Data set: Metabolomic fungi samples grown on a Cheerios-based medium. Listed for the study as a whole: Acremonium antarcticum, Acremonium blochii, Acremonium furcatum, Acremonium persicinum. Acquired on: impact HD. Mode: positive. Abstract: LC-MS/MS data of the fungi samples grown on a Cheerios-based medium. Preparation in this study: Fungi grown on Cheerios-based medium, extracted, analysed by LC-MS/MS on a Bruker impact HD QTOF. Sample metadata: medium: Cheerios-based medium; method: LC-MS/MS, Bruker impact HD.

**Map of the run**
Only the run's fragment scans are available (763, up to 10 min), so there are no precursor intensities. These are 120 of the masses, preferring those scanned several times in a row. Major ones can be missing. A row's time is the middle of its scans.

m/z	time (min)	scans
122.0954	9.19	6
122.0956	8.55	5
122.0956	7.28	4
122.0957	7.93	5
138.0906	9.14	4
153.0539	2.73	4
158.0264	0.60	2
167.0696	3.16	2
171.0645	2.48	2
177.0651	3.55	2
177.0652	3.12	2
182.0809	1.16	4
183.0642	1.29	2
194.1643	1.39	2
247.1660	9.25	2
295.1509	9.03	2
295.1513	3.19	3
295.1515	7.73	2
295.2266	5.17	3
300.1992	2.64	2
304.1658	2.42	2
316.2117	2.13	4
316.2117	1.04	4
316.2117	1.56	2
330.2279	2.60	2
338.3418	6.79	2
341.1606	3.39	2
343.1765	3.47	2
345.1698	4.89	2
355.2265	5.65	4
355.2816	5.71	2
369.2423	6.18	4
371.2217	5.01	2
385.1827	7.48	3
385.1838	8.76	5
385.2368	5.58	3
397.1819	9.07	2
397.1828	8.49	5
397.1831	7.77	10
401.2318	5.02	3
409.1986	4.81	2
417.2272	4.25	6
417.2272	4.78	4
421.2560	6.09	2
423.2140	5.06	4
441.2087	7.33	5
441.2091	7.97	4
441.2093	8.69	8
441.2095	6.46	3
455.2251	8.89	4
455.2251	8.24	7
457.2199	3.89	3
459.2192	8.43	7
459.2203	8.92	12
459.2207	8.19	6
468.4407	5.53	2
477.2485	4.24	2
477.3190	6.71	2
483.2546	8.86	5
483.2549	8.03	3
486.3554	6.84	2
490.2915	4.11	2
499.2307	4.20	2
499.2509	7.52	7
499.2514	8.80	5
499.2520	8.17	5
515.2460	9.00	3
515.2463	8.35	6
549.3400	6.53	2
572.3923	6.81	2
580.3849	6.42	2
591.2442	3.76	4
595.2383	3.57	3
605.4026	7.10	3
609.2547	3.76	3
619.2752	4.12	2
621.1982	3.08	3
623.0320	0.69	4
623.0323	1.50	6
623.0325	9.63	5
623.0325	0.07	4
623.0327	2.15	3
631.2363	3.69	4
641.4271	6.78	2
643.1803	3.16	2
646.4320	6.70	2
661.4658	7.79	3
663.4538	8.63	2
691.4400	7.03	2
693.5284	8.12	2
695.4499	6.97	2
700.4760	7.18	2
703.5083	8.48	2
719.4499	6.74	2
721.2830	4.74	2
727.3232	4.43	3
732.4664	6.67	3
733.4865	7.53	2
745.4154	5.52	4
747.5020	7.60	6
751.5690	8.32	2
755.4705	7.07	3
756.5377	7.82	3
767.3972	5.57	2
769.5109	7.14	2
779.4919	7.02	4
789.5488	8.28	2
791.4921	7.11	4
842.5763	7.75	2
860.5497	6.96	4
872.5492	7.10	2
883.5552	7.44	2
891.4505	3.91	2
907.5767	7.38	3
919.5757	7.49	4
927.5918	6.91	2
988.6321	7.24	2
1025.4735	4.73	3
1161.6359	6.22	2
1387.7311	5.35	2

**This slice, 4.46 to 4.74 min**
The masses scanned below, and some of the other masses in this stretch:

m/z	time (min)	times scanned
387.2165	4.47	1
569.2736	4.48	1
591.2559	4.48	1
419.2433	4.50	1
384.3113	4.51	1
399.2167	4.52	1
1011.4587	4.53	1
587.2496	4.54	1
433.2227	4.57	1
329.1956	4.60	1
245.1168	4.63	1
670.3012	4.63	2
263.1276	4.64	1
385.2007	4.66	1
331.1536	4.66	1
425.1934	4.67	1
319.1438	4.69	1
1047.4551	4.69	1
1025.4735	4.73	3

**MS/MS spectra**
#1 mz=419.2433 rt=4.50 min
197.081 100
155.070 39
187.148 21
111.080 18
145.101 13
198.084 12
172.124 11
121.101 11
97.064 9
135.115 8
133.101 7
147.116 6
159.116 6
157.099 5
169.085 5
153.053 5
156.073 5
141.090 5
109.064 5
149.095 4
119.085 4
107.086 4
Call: Assigned product ions: 187.148 C14H19+, 155.070 C8H11O3+, 145.101 C11H13+, 121.101 C9H13+, 111.080 C7H11O+, 97.064 C6H9O+. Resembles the [M+H]+ spectrum of Verrucosidinol (COc1c(C)c(C(C)(O)C(O)C(C)=CC(C)=CC2(C)OC(C)C3(C)OC23)oc(=O)c1C, m/z 435.2377); the precursor differs by -O. Formula C24H34O6, [M+H]+. Probably one oxygen fewer (a deoxy form); the site is not known. The formula is firmer than the structure.

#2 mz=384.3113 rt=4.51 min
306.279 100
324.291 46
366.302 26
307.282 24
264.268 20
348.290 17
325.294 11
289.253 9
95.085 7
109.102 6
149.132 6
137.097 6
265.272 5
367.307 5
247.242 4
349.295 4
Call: Peaks explained: 264.268 C18H34N+, 95.085 C7H11+. The ion is C22H42NO4+.

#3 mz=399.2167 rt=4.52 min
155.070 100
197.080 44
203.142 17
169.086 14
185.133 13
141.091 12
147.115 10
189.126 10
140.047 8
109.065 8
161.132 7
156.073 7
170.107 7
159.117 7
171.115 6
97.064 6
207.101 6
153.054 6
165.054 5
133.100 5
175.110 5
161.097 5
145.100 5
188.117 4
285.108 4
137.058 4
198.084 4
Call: Fragments: 203.142 C14H19O+, 169.086 C9H13O3+, 155.070 C8H11O3+. The ion is C24H31O5+. Confidence 1.00. Likely class: Fatty Acyls.

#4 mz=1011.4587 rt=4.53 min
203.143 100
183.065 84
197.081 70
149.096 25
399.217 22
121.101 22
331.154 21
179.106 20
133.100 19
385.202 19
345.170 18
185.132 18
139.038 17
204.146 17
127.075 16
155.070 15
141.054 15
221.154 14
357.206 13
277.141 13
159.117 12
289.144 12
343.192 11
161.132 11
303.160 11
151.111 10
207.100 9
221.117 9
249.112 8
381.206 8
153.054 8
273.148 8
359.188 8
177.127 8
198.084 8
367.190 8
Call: By mass alone: 155.070 C8H11O3+, 139.038 C7H7O3+, 133.100 C10H13+, 127.075 C7H11O2+, 121.101 C9H13+.

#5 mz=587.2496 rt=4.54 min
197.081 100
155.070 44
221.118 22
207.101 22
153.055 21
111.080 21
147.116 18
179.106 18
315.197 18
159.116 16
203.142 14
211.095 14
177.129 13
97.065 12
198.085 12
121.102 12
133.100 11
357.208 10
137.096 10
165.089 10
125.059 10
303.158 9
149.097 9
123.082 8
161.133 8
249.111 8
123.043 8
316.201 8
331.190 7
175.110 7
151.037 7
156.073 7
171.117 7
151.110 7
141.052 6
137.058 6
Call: Assigned product ions: 207.101 C12H15O3+, 155.070 C8H11O3+, 153.055 C8H9O3+, 111.080 C7H11O+. Ion formula probably C31H39O11+. Confidence 0.57.

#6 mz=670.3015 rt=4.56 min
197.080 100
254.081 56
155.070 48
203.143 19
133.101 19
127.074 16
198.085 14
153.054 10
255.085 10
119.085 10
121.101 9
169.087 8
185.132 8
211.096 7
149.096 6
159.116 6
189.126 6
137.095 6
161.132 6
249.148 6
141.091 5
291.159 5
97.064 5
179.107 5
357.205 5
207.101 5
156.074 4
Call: By mass alone: 155.070 C8H11O3+, 153.054 C8H9O3+, 133.101 C10H13+, 127.074 C7H11O2+, 119.085 C9H11+.

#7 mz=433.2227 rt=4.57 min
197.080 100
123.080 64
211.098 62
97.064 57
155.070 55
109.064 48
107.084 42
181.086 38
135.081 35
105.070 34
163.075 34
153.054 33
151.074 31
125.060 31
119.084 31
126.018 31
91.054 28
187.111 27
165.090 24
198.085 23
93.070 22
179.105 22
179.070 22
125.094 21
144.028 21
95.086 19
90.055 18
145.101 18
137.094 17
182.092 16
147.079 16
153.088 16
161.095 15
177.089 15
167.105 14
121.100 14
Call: Peaks explained: 155.070 C8H11O3+, 135.081 C9H11O+, 109.064 C7H9O+, 97.064 C6H9O+. Ion formula probably C24H33O7+. Confidence 0.55.

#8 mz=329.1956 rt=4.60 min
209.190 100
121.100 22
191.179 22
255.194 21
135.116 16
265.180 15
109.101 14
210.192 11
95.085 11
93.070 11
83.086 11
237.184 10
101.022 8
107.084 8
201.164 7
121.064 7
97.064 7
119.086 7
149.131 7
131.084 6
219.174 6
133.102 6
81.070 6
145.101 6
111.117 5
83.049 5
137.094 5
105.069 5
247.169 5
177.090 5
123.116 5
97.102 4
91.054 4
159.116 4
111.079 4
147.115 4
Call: Peaks explained: 255.194 C15H27O3+, 209.190 C14H25O+, 191.179 C14H23+, 135.116 C10H15+, 121.100 C9H13+, 109.101 C8H13+. Formula C17H28O6, ion [M+H]+. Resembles 2-[(1S)-1-carboxyundecyl]-5-oxotetrahydrofuran-2-carboxylic acid (CCCCCCCCCCC(C(=O)O)C1(C(=O)O)CCC(=O)O1) but not peak for peak; possibly an isomer. Branching and double-bond position are not determined by this spectrum.

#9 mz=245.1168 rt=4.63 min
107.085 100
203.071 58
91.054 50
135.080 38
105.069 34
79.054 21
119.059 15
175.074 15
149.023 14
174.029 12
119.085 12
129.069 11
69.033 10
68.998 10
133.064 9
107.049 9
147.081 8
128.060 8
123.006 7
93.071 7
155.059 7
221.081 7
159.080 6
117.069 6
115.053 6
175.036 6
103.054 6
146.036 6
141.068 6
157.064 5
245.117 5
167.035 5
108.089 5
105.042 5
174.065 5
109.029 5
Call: Peaks explained: 107.085 C8H11+, 91.054 C7H7+. Likely formula C15H16O3 ([M+H]+, ion C15H17O3+). Confidence 0.82.

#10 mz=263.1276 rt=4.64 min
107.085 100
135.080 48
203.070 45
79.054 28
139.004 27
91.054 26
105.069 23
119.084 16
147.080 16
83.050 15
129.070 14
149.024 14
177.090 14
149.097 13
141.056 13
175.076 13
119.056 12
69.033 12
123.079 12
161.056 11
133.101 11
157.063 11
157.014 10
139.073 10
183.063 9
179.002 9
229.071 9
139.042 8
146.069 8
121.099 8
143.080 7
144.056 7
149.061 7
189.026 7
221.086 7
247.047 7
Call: Fragments: 135.080 C9H11O+, 107.085 C8H11+. The ion is C15H19O4+. Confidence 0.99.

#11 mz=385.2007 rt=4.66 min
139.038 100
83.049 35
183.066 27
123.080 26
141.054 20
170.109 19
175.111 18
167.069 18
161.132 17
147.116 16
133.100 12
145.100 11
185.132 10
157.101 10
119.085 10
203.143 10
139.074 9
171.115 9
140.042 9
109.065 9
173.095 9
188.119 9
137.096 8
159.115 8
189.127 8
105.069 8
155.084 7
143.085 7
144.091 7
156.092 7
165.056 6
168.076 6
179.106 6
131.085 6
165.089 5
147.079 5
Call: Assigned ions: 175.111 C12H15O+, 141.054 C7H9O3+, 139.038 C7H7O3+, 83.049 C5H7O+. The ion is C23H29O5+. Confidence 1.00.
Possible structures (probability): COc1cc(=O)oc(C2(C)OC2C(C)=CC(C)=CC2(C)OC(C)C3(C)OC23)c1C as [M+H-H2O]+: 15%; COc1cc(=O)oc(C(C)=CC(C)(O)C(O)C(C)=CC2(C)OC(C)C3(C)OC23)c1C as [M+H-2H2O]+: 11%; Norpenicyrone, COc1cc(=O)oc(C(C)(O)C=C(C)C(O)C(C)=CC2(C)OC(C)C3(C)OC23)c1C as [M+H-2H2O]+: 10%; COc1cc(=O)oc(C(C)(O)C(O)C(C)=CC(C)=CC2(C)OC(C)C3(C)OC23)c1C as [M+H-2H2O]+: 4%; none of these: 60%

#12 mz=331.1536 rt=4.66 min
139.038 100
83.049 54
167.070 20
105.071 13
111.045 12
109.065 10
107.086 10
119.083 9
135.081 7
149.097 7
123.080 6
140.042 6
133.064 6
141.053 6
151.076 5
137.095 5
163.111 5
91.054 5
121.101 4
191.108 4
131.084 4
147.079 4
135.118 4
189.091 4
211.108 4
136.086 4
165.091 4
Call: Fragments: 167.070 C9H11O3+, 139.038 C7H7O3+, 83.049 C5H7O+. The ion is C19H23O5+. Confidence 0.94.

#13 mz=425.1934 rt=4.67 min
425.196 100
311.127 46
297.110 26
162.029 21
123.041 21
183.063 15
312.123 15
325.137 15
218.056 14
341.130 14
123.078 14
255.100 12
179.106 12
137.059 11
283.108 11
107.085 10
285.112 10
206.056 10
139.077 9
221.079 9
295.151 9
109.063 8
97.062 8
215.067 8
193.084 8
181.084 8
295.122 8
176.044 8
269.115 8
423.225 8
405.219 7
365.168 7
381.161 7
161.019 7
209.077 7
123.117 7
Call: By mass alone: 162.029 C7H4N3O2+, 137.059 C8H9O2+, 107.085 C8H11+.

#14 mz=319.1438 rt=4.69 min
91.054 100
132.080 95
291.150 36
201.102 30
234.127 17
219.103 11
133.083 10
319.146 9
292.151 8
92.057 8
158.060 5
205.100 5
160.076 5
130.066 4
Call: Likely formula C20H18N2O2 ([M+H]+, ion C20H19N2O2+). Confidence 0.97. Likely class: Diazines.
Possible structures for C20H18N2O2 [M+H]+ (probability): 3,6-dibenzylidene-1,4-dimethylpiperazine-2,5-dione, Cn1c(=O)c(=Cc2ccccc2)n(C)c(=O)c1=Cc1ccccc1: 48%; none of these: 52%

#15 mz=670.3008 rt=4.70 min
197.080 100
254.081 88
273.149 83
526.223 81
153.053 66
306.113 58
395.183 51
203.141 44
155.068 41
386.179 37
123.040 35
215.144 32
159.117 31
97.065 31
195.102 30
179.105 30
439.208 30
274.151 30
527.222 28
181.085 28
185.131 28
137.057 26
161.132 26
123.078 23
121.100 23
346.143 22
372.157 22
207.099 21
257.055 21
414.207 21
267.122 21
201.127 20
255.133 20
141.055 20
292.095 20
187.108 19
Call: By mass alone: 161.132 C12H17+, 159.117 C12H15+, 141.055 C7H9O3+.

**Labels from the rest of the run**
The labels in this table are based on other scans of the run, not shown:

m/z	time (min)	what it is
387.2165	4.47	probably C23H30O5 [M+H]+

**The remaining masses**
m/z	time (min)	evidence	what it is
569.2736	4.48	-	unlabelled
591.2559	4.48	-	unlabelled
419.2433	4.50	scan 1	probably C24H34O6 [M+H]+
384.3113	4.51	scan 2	probably C22H42NO4+
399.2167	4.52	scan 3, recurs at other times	C24H31O5+ (perhaps background, or a peak's tail)
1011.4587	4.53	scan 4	unlabelled
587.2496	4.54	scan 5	tentatively C31H39O11+
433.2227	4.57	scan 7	tentatively C24H33O7+
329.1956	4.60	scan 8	tentatively 2-[(1S)-1-carboxyundecyl]-5-oxotetrahydrofuran-2-carboxylic acid or an isomer, C17H28O6 [M+H]+
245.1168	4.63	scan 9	probably C15H16O3 [M+H]+
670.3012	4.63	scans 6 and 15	unlabelled
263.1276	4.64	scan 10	C15H19O4+
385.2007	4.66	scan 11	C23H29O5+
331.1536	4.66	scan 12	C19H23O5+
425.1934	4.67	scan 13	unlabelled
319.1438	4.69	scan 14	probably C20H18N2O2 [M+H]+
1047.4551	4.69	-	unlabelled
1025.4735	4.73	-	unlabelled